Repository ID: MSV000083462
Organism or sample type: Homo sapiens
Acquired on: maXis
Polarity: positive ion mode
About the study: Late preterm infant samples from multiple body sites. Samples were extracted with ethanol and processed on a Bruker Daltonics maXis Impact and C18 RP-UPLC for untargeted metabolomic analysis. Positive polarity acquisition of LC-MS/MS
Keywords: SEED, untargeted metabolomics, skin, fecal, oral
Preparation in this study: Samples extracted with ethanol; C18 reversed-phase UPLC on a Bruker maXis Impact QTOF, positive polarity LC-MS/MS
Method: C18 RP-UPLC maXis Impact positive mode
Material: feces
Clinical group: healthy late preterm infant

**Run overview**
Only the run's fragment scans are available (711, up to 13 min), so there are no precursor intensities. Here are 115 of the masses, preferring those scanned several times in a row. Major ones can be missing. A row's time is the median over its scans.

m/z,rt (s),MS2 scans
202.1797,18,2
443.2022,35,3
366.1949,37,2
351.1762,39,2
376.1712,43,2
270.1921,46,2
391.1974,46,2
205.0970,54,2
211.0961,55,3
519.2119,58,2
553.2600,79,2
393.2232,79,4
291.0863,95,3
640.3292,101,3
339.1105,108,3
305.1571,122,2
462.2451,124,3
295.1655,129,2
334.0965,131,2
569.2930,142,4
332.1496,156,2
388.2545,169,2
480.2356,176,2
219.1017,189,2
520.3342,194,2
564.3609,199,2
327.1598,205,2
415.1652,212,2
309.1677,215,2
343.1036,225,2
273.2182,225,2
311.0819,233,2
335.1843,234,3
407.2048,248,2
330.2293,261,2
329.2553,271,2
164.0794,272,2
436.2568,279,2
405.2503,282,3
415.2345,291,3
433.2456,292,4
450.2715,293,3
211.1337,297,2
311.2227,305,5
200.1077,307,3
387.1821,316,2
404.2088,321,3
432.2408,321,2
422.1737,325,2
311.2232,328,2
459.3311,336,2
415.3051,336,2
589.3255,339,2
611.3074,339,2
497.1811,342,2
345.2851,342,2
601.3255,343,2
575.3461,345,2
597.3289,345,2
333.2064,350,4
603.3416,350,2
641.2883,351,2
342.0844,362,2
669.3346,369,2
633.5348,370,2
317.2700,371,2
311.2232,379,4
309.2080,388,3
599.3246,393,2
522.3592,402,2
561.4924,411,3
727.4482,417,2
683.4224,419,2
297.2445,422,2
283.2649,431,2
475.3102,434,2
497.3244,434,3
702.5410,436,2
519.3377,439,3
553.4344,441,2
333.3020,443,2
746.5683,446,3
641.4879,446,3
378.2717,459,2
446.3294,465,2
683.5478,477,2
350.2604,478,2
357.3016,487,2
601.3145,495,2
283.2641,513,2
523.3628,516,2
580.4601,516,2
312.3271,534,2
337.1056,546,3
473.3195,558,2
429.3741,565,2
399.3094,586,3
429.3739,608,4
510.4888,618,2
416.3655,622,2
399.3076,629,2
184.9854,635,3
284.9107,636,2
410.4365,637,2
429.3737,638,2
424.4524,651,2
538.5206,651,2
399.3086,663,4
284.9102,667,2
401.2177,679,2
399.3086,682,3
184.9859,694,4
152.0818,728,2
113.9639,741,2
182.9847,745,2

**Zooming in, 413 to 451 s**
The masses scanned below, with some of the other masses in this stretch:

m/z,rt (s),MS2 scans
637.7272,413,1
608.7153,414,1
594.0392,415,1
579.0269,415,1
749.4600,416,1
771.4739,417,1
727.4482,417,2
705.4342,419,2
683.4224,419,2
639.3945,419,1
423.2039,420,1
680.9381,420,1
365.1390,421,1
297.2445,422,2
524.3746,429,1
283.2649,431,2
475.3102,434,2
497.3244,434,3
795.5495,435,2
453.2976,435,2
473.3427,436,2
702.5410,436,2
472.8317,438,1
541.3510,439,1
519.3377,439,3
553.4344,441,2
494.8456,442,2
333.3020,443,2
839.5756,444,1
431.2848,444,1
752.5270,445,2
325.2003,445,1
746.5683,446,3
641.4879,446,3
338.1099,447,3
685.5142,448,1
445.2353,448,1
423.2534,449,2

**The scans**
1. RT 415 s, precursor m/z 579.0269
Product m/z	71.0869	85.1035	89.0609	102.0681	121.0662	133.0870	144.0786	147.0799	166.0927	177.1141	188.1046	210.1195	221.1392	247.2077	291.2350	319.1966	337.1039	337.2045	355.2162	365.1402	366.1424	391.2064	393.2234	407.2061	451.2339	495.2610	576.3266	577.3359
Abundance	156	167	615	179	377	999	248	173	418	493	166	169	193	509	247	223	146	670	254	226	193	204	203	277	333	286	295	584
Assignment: By mass alone: 89.0609 C4H9O2+, 71.0869 C5H11+. No formula scored well. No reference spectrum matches.

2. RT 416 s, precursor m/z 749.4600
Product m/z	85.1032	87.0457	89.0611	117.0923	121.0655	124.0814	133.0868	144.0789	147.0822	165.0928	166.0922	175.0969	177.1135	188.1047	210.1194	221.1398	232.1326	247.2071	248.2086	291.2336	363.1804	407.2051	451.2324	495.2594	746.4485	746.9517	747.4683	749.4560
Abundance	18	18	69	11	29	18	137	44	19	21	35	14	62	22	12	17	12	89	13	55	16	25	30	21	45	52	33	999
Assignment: By mass alone: 89.0611 C4H9O2+, 87.0457 C4H7O2+, 85.1032 C6H13+. Tentative formulas, best first: C45H65O9+, score 0.09. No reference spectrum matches.

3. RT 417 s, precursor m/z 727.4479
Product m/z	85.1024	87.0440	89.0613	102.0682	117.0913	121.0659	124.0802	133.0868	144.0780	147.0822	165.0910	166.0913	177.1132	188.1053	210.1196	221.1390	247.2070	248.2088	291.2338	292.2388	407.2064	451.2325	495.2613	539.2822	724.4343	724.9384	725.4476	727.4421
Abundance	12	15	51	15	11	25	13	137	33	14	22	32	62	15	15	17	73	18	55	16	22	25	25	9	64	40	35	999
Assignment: By mass alone: 89.0613 C4H9O2+, 87.0440 C4H7O2+, 85.1024 C6H13+. No formula scored well. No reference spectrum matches.

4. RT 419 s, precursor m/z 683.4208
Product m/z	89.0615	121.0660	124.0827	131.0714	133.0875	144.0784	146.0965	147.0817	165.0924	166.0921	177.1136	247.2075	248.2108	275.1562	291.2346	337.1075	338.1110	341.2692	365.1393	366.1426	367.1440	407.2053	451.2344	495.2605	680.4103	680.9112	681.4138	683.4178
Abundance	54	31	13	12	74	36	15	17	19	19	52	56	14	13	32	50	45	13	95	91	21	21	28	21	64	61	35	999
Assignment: By mass alone: 89.0615 C4H9O2+. No formula scored well. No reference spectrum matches.

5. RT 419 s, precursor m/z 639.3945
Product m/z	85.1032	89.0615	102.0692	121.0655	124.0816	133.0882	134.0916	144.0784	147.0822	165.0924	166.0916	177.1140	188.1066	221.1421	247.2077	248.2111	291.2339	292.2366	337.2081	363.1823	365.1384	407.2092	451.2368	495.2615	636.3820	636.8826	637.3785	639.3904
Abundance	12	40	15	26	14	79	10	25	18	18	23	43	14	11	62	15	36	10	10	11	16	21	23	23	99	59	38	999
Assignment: By mass alone: 89.0615 C4H9O2+, 85.1032 C6H13+. No formula scored well. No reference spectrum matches.

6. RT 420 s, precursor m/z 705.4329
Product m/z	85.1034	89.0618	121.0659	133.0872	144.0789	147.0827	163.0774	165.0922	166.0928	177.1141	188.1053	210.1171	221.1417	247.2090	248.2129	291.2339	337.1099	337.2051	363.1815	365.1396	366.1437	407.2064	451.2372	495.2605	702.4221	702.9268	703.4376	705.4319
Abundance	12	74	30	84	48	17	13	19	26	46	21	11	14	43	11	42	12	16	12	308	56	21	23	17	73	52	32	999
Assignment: By mass alone: 89.0618 C4H9O2+. No formula scored well. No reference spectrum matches.

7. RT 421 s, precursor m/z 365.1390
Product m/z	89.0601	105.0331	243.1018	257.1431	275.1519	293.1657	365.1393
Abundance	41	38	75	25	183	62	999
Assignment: Ion formula probably C20H22NaO5+. A better scan would help confirm this.

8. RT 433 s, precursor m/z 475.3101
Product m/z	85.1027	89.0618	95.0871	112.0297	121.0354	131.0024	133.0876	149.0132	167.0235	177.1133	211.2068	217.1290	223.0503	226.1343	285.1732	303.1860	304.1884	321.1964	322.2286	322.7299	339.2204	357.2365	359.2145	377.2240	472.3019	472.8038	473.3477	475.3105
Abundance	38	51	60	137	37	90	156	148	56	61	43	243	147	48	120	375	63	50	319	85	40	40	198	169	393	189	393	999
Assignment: By mass alone: 95.0871 C7H11+, 89.0618 C4H9O2+, 85.1027 C6H13+. No formula scored well. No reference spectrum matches.

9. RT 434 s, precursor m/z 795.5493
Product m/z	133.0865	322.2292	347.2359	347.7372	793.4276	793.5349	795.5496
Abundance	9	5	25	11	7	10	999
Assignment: C39H80NaO14+; most likely C39H80O14 as [M+Na]+. No structure assigned. This ion alone may not settle the call.
Peaks:
  133.0865 = C6H13O3+
  795.5496 = C39H80NaO14+ (precursor)

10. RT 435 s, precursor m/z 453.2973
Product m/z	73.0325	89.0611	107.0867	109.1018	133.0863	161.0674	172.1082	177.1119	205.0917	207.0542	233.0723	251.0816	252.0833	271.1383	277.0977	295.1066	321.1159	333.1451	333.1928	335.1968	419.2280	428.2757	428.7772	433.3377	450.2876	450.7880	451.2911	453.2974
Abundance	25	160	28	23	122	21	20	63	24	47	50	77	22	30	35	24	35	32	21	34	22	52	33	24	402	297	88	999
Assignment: Ion formula probably C27H42NaO4+. This ion alone may not settle the call.

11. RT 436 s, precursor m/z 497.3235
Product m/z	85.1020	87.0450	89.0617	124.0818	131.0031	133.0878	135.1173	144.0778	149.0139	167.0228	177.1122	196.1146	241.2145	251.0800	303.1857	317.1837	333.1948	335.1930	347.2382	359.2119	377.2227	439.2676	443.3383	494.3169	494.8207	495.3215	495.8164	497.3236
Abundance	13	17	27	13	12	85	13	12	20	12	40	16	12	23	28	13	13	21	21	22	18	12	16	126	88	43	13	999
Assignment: By mass alone: 89.0617 C4H9O2+, 87.0450 C4H7O2+, 85.1020 C6H13+. No formula scored well. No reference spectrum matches.

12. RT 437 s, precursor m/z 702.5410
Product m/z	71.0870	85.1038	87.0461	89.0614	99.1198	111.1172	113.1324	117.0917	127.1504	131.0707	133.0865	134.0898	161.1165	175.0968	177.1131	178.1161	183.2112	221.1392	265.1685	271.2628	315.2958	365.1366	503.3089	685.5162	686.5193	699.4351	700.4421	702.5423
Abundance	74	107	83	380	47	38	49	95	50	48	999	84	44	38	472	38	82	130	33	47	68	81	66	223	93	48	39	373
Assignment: [M+NH4]+ of C35H72O12; a weak lead is CCCCCCCCCCCCCOCCOCCOCCOCCOCCOCCOCCOCCOCCOCCOCCO or something close to it. A better scan would help confirm this.
Candidates for C35H72O12 [M+NH4]+, with the chance of each:
  CCCCCCCCCCCCCOCCOCCOCCOCCOCCOCCOCCOCCOCCOCCOCCO: 37%
  CC(C)CCCCCCCCCCOCCOCCOCCOCCOCCOCCOCCOCCOCCOCCOCCO: 6%
  something else: 57%
Peaks:
  71.0870 = C5H11+
  87.0461 = C4H7O2+
  89.0614 = C4H9O2+
  113.1324 = C8H17+
  117.0917 = C6H13O2+
  131.0707 = C6H11O3+
  133.0865 = C6H13O3+
  161.1165 = C8H17O3+
  177.1131 = C8H17O4+
  183.2112 = C13H27+
  221.1392 = C10H21O5+
  271.2628 = C17H35O2+
  503.3089 = C22H47O12+
  685.5162 = C35H73O12+ (loss of NH3)
  702.5423 = C35H76NO12+ (precursor)

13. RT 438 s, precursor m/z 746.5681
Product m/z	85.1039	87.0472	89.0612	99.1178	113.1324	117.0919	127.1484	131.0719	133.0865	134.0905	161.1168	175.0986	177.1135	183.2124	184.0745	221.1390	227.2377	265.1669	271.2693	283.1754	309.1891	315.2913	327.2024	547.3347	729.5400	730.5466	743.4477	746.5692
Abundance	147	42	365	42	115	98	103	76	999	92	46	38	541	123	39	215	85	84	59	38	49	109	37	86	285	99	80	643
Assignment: [M+NH4]+ of C37H76O13; a weak lead is CCCCCCCCCCCCCOCCOCCOCCOCCOCCOCCOCCOCCOCCOCCOCCOCCO or something close to it. Class: Organooxygen compounds. A better scan would help confirm this.
Candidates for C37H76O13 [M+NH4]+, with the chance of each:
  CCCCCCCCCCCCCOCCOCCOCCOCCOCCOCCOCCOCCOCCOCCOCCOCCO: 36%
  something else: 64%
Peaks:
  89.0612 = C4H9O2+
  99.1178 = C7H15+
  113.1324 = C8H17+
  117.0919 = C6H13O2+
  127.1484 = C9H19+
  131.0719 = C6H11O3+
  133.0865 = C6H13O3+
  161.1168 = C8H17O3+
  177.1135 = C8H17O4+
  183.2124 = C13H27+
  221.1390 = C10H21O5+
  227.2377 = C15H31O+
  265.1669 = C12H25O6+
  315.2913 = C19H39O3+
  547.3347 = C24H51O13+
  729.5400 = C37H77O13+ (loss of NH3)
  746.5692 = C37H80NO13+ (precursor)

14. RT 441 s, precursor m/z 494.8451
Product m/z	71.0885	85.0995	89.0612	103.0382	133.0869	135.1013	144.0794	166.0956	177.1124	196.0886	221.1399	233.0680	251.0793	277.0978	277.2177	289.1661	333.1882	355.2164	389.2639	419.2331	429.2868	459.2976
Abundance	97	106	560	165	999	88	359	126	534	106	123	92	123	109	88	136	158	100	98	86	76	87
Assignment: By mass alone: 135.1013 C6H15O3+, 103.0382 C4H7O3+, 89.0612 C4H9O2+, 85.0995 C6H13+. No formula scored well. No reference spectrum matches.

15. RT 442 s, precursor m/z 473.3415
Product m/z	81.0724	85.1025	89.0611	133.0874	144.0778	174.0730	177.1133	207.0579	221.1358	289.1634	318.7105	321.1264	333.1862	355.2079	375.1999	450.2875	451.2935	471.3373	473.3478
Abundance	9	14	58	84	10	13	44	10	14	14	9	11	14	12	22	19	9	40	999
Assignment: C24H50NaO7+; most likely C24H50O7 as [M+Na]+. No structure assigned. A better scan would help confirm this.
Candidates for C24H50O7 [M+Na]+, with the chance of each:
  Hexaethylene glycol monododecyl ether, CCCCCCCCCCCCOCCOCCOCCOCCOCCOCCO: 33%
  something else: 67%
Peaks:
  85.1025 = C6H13+
  289.1634 = C12H26NaO6+
  333.1862 = C14H30NaO7+
  473.3478 = C24H50NaO7+ (precursor)

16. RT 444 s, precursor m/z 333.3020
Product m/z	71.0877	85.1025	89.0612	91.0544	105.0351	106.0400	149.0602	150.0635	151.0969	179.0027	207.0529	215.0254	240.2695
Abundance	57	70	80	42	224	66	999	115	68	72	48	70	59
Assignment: C19H41O4+; most likely C19H40O4 as [M+H]+. No structure assigned.

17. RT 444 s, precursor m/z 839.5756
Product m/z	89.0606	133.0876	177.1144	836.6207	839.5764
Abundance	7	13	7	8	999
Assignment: Ion formula probably C41H84NaO15+. A better scan would help confirm this.
Candidates for C41H84O15 [M+Na]+, with the chance of each:
  CCCCCCCCCCCCCOCCOCCOCCOCCOCCOCCOCCOCCOCCOCCOCCOCCOCCOCCO: 29%
  CC(C)CCCCCCCCCCOCCOCCOCCOCCOCCOCCOCCOCCOCCOCCOCCOCCOCCOCCO: 3%
  something else: 68%
Peaks:
  89.0606 = C4H9O2+
  133.0876 = C6H13O3+
  177.1144 = C8H17O4+
  839.5764 = C41H84NaO15+ (precursor)

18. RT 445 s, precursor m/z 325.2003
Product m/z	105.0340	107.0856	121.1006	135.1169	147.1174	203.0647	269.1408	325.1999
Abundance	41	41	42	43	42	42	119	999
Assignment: Ion formula probably C18H29O5+. This spectrum alone may not be enough to confirm it.
Peaks:
  105.0340 = C7H5O+
  107.0856 = C8H11+
  121.1006 = C9H13+
  135.1169 = C10H15+
  147.1174 = C11H15+
  269.1408 = C14H21O5+ (loss of C4H8)
  325.1999 = C18H29O5+ (precursor)

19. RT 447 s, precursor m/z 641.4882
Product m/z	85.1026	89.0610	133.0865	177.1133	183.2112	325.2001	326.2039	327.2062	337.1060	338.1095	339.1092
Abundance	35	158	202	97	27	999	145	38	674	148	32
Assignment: Ion formula probably C33H69O11+. A better scan would help confirm this.
Peaks:
  89.0610 = C4H9O2+
  133.0865 = C6H13O3+
  177.1133 = C8H17O4+
  325.2001 = C18H29O5+

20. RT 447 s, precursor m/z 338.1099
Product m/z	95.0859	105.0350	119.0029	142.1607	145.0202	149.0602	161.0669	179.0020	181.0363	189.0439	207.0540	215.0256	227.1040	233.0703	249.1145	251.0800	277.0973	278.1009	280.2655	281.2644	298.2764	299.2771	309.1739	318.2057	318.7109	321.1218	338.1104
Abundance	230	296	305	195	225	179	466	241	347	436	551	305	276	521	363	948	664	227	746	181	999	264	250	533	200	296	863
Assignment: Ion formula probably C18H18NaO5+. What was isolated is the M+1 isotope of that ion.

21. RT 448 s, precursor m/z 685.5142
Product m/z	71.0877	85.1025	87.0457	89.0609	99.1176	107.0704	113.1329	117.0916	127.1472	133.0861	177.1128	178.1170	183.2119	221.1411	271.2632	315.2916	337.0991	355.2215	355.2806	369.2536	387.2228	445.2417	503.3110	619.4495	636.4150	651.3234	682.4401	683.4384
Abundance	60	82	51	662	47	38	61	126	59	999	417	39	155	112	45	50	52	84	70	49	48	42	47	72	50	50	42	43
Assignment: C35H73O12+; most likely C35H72O12 as [M+H]+. No structure assigned. Class: Organooxygen compounds.
Candidates for C35H72O12 [M+H]+, with the chance of each:
  CCCCCCCCCCCCCOCCOCCOCCOCCOCCOCCOCCOCCOCCOCCOCCO: 42%
  CC(C)CCCCCCCCCCOCCOCCOCCOCCOCCOCCOCCOCCOCCOCCOCCO: 5%
  something else: 53%
Peaks:
  85.1025 = C6H13+
  87.0457 = C4H7O2+
  89.0609 = C4H9O2+
  99.1176 = C7H15+
  113.1329 = C8H17+
  117.0916 = C6H13O2+
  127.1472 = C9H19+
  133.0861 = C6H13O3+
  177.1128 = C8H17O4+
  183.2119 = C13H27+
  221.1411 = C10H21O5+
  271.2632 = C17H35O2+
  315.2916 = C19H39O3+
  369.2536 = C17H37O8+
  387.2228 = C16H35O10+
  503.3110 = C22H47O12+
  619.4495 = C33H63O10+

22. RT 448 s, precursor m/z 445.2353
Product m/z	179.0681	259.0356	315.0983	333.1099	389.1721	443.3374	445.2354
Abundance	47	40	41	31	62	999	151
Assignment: Ion formula probably C20H39NaO7P+. Some main peaks are unassigned, so the spectrum may be mixed.

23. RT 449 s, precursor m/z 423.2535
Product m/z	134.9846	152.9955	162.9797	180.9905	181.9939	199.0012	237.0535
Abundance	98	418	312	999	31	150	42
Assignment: [M+H]+ of C20H39O7P; best candidate, uncertain: dibutyl 2-dibutoxyphosphorylbutanedioate, CCCCOC(=O)CC(C(=O)OCCCC)P(=O)(OCCCC)OCCCC. A better scan would help confirm this.
Candidates for C20H39O7P [M+H]+, with the chance of each:
  dibutyl 2-dibutoxyphosphorylbutanedioate, CCCCOC(=O)CC(C(=O)OCCCC)P(=O)(OCCCC)OCCCC: 57%
  something else: 43%
Peaks:
  134.9846 = C3H4O4P+
  152.9955 = C3H6O5P+
  162.9797 = C4H4O5P+
  180.9905 = C4H6O6P+
  237.0535 = C8H14O6P+

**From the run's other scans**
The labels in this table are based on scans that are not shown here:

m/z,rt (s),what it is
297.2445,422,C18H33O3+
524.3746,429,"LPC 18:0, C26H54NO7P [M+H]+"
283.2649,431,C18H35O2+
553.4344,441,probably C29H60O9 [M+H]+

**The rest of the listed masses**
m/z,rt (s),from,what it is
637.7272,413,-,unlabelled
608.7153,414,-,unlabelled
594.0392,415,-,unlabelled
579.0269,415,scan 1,unlabelled
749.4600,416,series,"likely an ethoxylated polymer, in a series with steps of C2H4O"
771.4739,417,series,"likely an ethoxylated polymer, in a series with steps of C2H4O"
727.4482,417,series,"likely an ethoxylated polymer, in a series with steps of C2H4O"
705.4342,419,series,"likely an ethoxylated polymer, in a series with steps of C2H4O"
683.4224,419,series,"likely an ethoxylated polymer, in a series with steps of C2H4O"
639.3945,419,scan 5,unlabelled
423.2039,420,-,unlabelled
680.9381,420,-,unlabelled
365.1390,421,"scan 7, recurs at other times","tentatively C20H22NaO5+ (perhaps background, or a peak's tail)"
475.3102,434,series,"likely an ethoxylated polymer, in a series with steps of C2H4O"
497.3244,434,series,"likely an ethoxylated polymer, in a series with steps of C2H4O"
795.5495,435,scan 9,probably C39H80O14 [M+Na]+
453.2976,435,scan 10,"tentatively C27H42NaO4+, in a PEG-type series, so probably a contaminant"
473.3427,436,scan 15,probably C24H50O7 [M+Na]+
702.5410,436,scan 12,"tentatively CCCCCCCCCCCCCOCCOCCOCCOCCOCCOCCOCCOCCOCCOCCOCCO or an isomer, C35H72O12 [M+NH4]+, usually a lab contaminant"
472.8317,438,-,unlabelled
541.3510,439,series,"likely an ethoxylated polymer, in a series with steps of C2H4O"
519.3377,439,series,"likely an ethoxylated polymer, in a series with steps of C2H4O"
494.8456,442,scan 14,unlabelled
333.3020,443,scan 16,probably C19H40O4 [M+H]+
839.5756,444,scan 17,tentatively C41H84NaO15+
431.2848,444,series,"likely an ethoxylated polymer, in a series with steps of C2H4O"
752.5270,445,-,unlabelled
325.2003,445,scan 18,tentatively C18H29O5+
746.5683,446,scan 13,"tentatively CCCCCCCCCCCCCOCCOCCOCCOCCOCCOCCOCCOCCOCCOCCOCCOCCO or an isomer, C37H76O13 [M+NH4]+, usually a lab contaminant"
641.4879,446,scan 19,tentatively C33H69O11+
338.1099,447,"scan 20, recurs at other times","perhaps an isotope peak of C18H18NaO5+ (perhaps background, or a peak's tail)"
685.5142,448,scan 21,probably C35H72O12 [M+H]+
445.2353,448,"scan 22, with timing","probably [M+Na]+ of the molecule that gives 423.2534 (tentatively dibutyl 2-dibutoxyphosphorylbutanedioate), usually a lab contaminant"
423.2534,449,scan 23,"tentatively dibutyl 2-dibutoxyphosphorylbutanedioate, C20H39O7P [M+H]+, usually a lab contaminant"

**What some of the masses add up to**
- At 449 s, 2 masses probably come from one molecule, tentatively dibutyl 2-dibutoxyphosphorylbutanedioate (C20H39O7P), usually a lab contaminant: 423.2534 [M+H]+ and 445.2353 [M+Na]+.